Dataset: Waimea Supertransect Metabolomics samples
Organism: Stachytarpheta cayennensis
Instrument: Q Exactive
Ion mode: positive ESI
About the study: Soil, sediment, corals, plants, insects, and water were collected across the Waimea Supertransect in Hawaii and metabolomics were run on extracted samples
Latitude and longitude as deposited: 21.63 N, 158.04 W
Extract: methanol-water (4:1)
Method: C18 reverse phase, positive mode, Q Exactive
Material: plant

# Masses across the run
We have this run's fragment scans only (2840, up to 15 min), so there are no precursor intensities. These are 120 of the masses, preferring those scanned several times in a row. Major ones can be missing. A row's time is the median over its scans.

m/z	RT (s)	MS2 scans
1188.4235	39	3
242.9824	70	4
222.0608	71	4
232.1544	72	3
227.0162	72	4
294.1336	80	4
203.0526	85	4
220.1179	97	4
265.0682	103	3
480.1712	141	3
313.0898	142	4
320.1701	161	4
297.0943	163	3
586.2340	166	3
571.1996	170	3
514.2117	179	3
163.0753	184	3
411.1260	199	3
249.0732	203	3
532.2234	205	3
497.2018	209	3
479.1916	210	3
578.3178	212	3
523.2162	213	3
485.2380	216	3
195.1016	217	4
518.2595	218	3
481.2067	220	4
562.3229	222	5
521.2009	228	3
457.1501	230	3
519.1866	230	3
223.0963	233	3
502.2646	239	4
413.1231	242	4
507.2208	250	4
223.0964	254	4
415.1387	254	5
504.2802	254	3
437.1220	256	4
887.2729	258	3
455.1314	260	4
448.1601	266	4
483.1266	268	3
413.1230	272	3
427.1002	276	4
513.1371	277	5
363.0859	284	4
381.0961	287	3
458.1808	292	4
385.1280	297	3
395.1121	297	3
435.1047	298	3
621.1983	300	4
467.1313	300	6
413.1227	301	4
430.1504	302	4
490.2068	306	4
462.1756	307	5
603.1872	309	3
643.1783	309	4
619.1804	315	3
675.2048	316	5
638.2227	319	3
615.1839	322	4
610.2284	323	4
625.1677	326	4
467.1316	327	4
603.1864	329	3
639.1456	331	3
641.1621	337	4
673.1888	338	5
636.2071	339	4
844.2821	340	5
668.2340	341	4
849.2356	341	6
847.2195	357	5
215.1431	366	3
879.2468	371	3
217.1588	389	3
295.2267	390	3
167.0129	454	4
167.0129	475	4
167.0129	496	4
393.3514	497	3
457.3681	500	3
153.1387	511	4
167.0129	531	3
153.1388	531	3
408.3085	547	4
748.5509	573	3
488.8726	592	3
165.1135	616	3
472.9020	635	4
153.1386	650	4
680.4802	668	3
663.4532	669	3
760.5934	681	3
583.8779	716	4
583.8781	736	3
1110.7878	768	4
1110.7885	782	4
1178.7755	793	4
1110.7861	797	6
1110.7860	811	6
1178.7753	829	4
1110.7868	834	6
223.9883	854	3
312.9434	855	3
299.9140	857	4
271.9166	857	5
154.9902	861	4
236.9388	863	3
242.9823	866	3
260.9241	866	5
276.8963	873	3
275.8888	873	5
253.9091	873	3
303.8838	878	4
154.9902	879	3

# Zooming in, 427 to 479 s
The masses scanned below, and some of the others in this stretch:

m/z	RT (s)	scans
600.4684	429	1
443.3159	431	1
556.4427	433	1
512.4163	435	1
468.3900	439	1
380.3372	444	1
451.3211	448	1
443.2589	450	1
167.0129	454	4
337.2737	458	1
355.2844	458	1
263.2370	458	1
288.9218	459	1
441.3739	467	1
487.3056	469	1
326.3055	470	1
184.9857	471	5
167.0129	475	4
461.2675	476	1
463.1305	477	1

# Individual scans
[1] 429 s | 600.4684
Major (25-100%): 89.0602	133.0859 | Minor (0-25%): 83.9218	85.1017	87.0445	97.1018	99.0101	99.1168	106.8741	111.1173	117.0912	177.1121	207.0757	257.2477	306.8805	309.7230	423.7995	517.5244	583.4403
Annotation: Likely formula C30H62O10 ([M+NH4]+, ion C30H66NO10+). Likely class: Organooxygen compounds.
Annotated peaks: 85.1017 C6H13+; 87.0445 C4H7O2+; 89.0602 C4H9O2+; 97.1018 C7H13+; 117.0912 C6H13O2+; 133.0859 C6H13O3+; 177.1121 C8H17O4+; 257.2477 C16H33O2+
Structure candidates for C30H62O10 [M+NH4]+, most likely first: CCCCCCCCCCOCC(C)OCC(C)OCCOCCOCCOCCOCCOCCOCCO 51%; Polidocanol, CCCCCCCCCCCCOCCOCCOCCOCCOCCOCCOCCOCCOCCO 3%; none of these 46%

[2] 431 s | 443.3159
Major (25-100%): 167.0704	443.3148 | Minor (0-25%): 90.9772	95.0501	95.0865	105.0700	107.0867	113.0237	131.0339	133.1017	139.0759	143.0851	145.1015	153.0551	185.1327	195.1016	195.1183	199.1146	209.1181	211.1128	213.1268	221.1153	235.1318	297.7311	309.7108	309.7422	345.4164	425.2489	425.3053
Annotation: The ion is C28H43O4+. Likely class: Prenol lipids.
Annotated peaks: 113.0237 C5H5O3+; 131.0339 C5H7O4+; 167.0704 C9H11O3+; 425.3053 C28H41O3+; 443.3148 C28H43O4+ (precursor)

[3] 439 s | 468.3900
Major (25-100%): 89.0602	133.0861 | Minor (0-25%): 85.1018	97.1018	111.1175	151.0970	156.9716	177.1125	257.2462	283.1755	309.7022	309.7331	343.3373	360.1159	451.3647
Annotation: Likely formula C24H50O7 ([M+NH4]+, ion C24H54NO7+). Likely class: Organooxygen compounds.
Annotated peaks: 85.1018 C6H13+; 97.1018 C7H13+; 283.1755 C12H27O7+; 451.3647 C24H51O7+
Structure candidates for C24H50O7 [M+NH4]+, most likely first: Hexaethylene glycol monododecyl ether, CCCCCCCCCCCCOCCOCCOCCOCCOCCOCCO 38%; CCCCCCCCCCC(C)OCCOCCOCCOCCOCCOCCO (in silico) 5%; none of these 57%

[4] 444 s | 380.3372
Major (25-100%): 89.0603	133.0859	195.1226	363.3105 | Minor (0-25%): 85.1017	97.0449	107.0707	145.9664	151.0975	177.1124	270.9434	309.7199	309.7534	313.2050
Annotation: [M+NH4]+ of C20H42O5; probably 3,6,9,12-Tetraoxatetracosan-1-ol, CCCCCCCCCCCCOCCOCCOCCOCCO or a near isomer. Likely class: Organooxygen compounds.
Annotated peaks: 85.1017 C6H13+; 107.0707 C4H11O3+; 151.0975 C6H15O4+; 195.1226 C8H19O5+; 363.3105 C20H43O5+

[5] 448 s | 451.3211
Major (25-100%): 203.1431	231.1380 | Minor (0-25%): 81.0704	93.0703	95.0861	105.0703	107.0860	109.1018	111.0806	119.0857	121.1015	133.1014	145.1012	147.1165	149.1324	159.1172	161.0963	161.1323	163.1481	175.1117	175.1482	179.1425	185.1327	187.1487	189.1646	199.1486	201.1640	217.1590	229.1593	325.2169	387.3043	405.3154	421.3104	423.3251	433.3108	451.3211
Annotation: The ion is C30H43O3+.
Annotated peaks: 81.0704 C6H9+; 93.0703 C7H9+; 95.0861 C7H11+; 105.0703 C8H9+; 107.0860 C8H11+; 109.1018 C8H13+; 111.0806 C7H11O+; 119.0857 C9H11+; 121.1015 C9H13+; 133.1014 C10H13+; 147.1165 C11H15+; 149.1324 C11H17+; 159.1172 C12H15+; 161.1323 C12H17+; 175.1117 C12H15O+; 175.1482 C13H19+; 179.1425 C12H19O+; 185.1327 C14H17+; 187.1487 C14H19+; 189.1646 C14H21+; 203.1431 C14H19O+; 231.1380 C15H19O2+; 325.2169 C22H29O2+; 405.3154 C29H41O+; 423.3251 C29H43O2+; 433.3108 C30H41O2+; 451.3211 C30H43O3+ (precursor)

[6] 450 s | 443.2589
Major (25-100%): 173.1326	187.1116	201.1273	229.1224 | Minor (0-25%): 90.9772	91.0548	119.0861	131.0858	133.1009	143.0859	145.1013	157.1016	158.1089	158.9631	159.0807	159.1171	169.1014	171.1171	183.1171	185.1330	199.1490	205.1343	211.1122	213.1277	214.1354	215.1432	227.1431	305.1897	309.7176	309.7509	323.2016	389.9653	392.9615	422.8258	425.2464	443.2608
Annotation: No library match. Ranked ion formulas (unconfirmed): C30H35O3+, score 0.77. If C30H35O3+: fragments: 323.2016 C22H27O2+, 305.1897 C22H25O+, 229.1224 C15H17O2+, 227.1431 C16H19O+, 215.1432 C15H19O+, 213.1277 C15H17O+, 211.1122 C15H15O+, 201.1273 C14H17O+, 199.1490 C15H19+, 187.1116 C13H15O+, 185.1330 C14H17+, 183.1171 C14H15+, 173.1326 C13H17+, 159.1171 C12H15+, 157.1016 C12H13+, 145.1013 C11H13+, 143.0859 C11H11+, 131.0858 C10H11+, 119.0861 C9H11+.

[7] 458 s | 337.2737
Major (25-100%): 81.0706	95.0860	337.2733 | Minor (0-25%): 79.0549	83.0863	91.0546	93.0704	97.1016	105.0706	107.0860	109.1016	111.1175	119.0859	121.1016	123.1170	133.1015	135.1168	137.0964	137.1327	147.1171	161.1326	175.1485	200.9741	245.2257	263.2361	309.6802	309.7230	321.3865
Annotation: The ion is C21H37O3+.
Annotated peaks: 79.0549 C6H7+; 81.0706 C6H9+; 83.0863 C6H11+; 91.0546 C7H7+; 93.0704 C7H9+; 95.0860 C7H11+; 97.1016 C7H13+; 105.0706 C8H9+; 107.0860 C8H11+; 109.1016 C8H13+; 111.1175 C8H15+; 119.0859 C9H11+; 121.1016 C9H13+; 123.1170 C9H15+; 133.1015 C10H13+; 135.1168 C10H15+; 137.0964 C9H13O+; 137.1327 C10H17+; 147.1171 C11H15+; 161.1326 C12H17+; 175.1485 C13H19+; 337.2733 C21H37O3+ (precursor)

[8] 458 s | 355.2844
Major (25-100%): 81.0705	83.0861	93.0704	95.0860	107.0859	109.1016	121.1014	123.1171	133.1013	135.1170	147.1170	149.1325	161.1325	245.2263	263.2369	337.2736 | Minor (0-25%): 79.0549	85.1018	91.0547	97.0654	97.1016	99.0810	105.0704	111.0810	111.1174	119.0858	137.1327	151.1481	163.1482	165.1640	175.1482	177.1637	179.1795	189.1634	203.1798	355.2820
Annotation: Likely formula C21H38O4 ([M+H]+, ion C21H39O4+).
Annotated peaks: 79.0549 C6H7+; 81.0705 C6H9+; 83.0861 C6H11+; 85.1018 C6H13+; 91.0547 C7H7+; 93.0704 C7H9+; 95.0860 C7H11+; 97.0654 C6H9O+; 97.1016 C7H13+; 99.0810 C6H11O+; 105.0704 C8H9+; 107.0859 C8H11+; 109.1016 C8H13+; 111.0810 C7H11O+; 111.1174 C8H15+; 119.0858 C9H11+; 121.1014 C9H13+; 123.1171 C9H15+; 133.1013 C10H13+; 135.1170 C10H15+; 137.1327 C10H17+; 147.1170 C11H15+; 149.1325 C11H17+; 151.1481 C11H19+; 161.1325 C12H17+; 163.1482 C12H19+; 165.1640 C12H21+; 175.1482 C13H19+; 177.1637 C13H21+; 179.1795 C13H23+; 189.1634 C14H21+; 245.2263 C18H29+; 263.2369 C18H31O+; 337.2736 C21H37O3+; 355.2820 C21H39O4+ (precursor)

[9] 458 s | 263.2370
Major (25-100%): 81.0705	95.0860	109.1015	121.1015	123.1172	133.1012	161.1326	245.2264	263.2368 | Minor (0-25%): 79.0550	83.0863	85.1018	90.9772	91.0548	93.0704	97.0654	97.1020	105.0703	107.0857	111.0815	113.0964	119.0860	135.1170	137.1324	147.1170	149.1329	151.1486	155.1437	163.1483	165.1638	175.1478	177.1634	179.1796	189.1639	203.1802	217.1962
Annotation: The ion is C18H31O+. Likely class: Fatty Acyls.
Annotated peaks: 79.0550 C6H7+; 81.0705 C6H9+; 83.0863 C6H11+; 85.1018 C6H13+; 91.0548 C7H7+; 93.0704 C7H9+; 95.0860 C7H11+; 97.0654 C6H9O+; 97.1020 C7H13+; 105.0703 C8H9+; 107.0857 C8H11+; 109.1015 C8H13+; 111.0815 C7H11O+; 113.0964 C7H13O+; 119.0860 C9H11+; 121.1015 C9H13+; 123.1172 C9H15+; 133.1012 C10H13+; 135.1170 C10H15+; 137.1324 C10H17+; 147.1170 C11H15+; 149.1329 C11H17+; 151.1486 C11H19+; 155.1437 C10H19O+; 161.1326 C12H17+; 163.1483 C12H19+; 165.1638 C12H21+; 175.1478 C13H19+; 177.1634 C13H21+; 179.1796 C13H23+; 189.1639 C14H21+; 217.1962 C16H25+; 245.2264 C18H29+; 263.2368 C18H31O+ (precursor)

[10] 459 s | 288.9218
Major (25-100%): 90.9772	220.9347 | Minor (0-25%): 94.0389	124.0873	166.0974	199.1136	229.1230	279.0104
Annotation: Reads as inorganic or metal-containing ion.

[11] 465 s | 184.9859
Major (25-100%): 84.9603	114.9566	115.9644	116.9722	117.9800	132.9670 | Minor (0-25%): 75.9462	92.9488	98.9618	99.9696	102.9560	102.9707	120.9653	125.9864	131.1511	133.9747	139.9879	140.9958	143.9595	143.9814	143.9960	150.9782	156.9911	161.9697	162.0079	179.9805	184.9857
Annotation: Reads as inorganic or metal-containing ion.

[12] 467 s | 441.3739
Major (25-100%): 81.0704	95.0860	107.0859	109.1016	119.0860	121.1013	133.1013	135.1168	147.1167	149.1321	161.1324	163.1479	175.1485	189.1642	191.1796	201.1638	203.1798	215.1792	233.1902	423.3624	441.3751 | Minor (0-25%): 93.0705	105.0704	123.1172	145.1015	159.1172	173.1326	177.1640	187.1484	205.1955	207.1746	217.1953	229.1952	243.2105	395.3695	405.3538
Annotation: The ion is C30H49O2+.
Annotated peaks: 81.0704 C6H9+; 93.0705 C7H9+; 95.0860 C7H11+; 105.0704 C8H9+; 107.0859 C8H11+; 109.1016 C8H13+; 119.0860 C9H11+; 121.1013 C9H13+; 123.1172 C9H15+; 133.1013 C10H13+; 135.1168 C10H15+; 145.1015 C11H13+; 147.1167 C11H15+; 149.1321 C11H17+; 159.1172 C12H15+; 161.1324 C12H17+; 163.1479 C12H19+; 173.1326 C13H17+; 175.1485 C13H19+; 177.1640 C13H21+; 187.1484 C14H19+; 189.1642 C14H21+; 191.1796 C14H23+; 201.1638 C15H21+; 203.1798 C15H23+; 205.1955 C15H25+; 207.1746 C14H23O+; 215.1792 C16H23+; 217.1953 C16H25+; 229.1952 C17H25+; 233.1902 C16H25O+; 243.2105 C18H27+; 395.3695 C29H47+; 405.3538 C30H45+; 423.3624 C30H47O+; 441.3751 C30H49O2+ (precursor)

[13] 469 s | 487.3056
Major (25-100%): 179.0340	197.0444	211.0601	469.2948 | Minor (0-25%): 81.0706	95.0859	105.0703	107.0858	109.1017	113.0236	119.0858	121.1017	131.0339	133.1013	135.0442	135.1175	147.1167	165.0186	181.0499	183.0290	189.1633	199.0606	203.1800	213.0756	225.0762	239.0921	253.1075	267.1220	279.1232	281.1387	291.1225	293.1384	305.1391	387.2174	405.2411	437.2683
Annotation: The ion is C29H43O6+.
Annotated peaks: 81.0706 C6H9+; 95.0859 C7H11+; 105.0703 C8H9+; 107.0858 C8H11+; 109.1017 C8H13+; 113.0236 C5H5O3+; 119.0858 C9H11+; 121.1017 C9H13+; 131.0339 C5H7O4+; 133.1013 C10H13+; 135.0442 C8H7O2+; 135.1175 C10H15+; 147.1167 C11H15+; 165.0186 C8H5O4+; 179.0340 C9H7O4+; 181.0499 C9H9O4+; 183.0290 C8H7O5+; 189.1633 C14H21+; 197.0444 C9H9O5+; 199.0606 C9H11O5+; 203.1800 C15H23+; 211.0601 C10H11O5+; 213.0756 C10H13O5+; 225.0762 C11H13O5+; 239.0921 C12H15O5+; 253.1075 C13H17O5+; 279.1232 C15H19O5+; 281.1387 C15H21O5+; 291.1225 C16H19O5+; 293.1384 C16H21O5+; 305.1391 C17H21O5+; 387.2174 C23H31O5+; 437.2683 C28H37O4+; 469.2948 C29H41O5+

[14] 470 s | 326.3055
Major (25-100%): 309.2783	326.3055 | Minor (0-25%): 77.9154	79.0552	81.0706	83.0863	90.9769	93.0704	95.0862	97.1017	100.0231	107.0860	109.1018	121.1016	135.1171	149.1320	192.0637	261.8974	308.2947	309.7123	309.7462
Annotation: A weak lead: NAE 18:1, C20H39NO2, [M+H]+.
Annotated peaks: 79.0552 C6H7+; 81.0706 C6H9+; 83.0863 C6H11+; 93.0704 C7H9+; 95.0862 C7H11+; 97.1017 C7H13+; 107.0860 C8H11+; 109.1018 C8H13+; 121.1016 C9H13+; 135.1171 C10H15+; 149.1320 C11H17+; 308.2947 C20H38NO+; 309.2783 C20H37O2+; 326.3055 C20H40NO2+ (precursor)

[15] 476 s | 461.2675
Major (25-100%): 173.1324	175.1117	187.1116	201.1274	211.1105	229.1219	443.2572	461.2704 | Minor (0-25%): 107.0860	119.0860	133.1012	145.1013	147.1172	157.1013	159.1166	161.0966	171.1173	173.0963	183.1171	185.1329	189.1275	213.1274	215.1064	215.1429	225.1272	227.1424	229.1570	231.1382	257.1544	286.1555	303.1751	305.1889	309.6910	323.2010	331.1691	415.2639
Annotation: Tentative composition C30H37O4+.
Annotated peaks: 107.0860 C8H11+; 119.0860 C9H11+; 133.1012 C10H13+; 145.1013 C11H13+; 147.1172 C11H15+; 157.1013 C12H13+; 159.1166 C12H15+; 161.0966 C11H13O+; 171.1173 C13H15+; 173.0963 C12H13O+; 173.1324 C13H17+; 175.1117 C12H15O+; 183.1171 C14H15+; 185.1329 C14H17+; 187.1116 C13H15O+; 189.1275 C13H17O+; 201.1274 C14H17O+; 213.1274 C15H17O+; 215.1064 C14H15O2+; 215.1429 C15H19O+; 225.1272 C16H17O+; 229.1219 C15H17O2+; 231.1382 C15H19O2+; 257.1544 C17H21O2+; 303.1751 C22H23O+; 323.2010 C22H27O2+; 331.1691 C23H23O2+; 415.2639 C29H35O2+; 461.2704 C30H37O4+ (precursor)

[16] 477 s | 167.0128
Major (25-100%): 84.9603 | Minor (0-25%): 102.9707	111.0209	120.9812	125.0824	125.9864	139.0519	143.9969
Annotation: Reads as inorganic or metal-containing ion.

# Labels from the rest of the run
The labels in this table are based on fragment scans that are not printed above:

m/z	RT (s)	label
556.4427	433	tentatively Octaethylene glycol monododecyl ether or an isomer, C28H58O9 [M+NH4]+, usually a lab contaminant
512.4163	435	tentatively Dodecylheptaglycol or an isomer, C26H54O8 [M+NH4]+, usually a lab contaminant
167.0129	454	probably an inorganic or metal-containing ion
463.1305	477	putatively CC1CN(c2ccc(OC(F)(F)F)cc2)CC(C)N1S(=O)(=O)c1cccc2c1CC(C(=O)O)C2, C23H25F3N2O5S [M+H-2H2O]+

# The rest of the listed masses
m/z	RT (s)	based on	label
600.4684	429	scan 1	probably C30H62O10 [M+NH4]+
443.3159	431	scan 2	C28H43O4+
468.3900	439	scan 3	probably C24H50O7 [M+NH4]+
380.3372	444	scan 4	likely 3,6,9,12-Tetraoxatetracosan-1-ol or an isomer, C20H42O5 [M+NH4]+, usually a lab contaminant
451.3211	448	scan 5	C30H43O3+
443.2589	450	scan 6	unlabelled
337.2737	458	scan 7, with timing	probably [M+H-H2O]+ of the molecule that gives 355.2844 (C21H38O4)
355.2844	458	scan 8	probably C21H38O4 [M+H]+
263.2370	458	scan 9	C18H31O+
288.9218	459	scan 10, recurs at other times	probably an inorganic or metal-containing ion (perhaps background, or a peak's tail)
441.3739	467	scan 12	C30H49O2+
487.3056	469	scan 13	C29H43O6+
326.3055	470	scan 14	tentatively NAE 18:1, C20H39NO2 [M+H]+
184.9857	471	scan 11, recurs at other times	probably an inorganic or metal-containing ion (perhaps background, or a peak's tail)
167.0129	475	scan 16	probably an inorganic or metal-containing ion
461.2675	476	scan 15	tentatively C30H37O4+

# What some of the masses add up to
- At 458 s, 2 masses probably come from one molecule, C21H38O4: 355.2844 [M+H]+ and 337.2737 [M+H-H2O]+.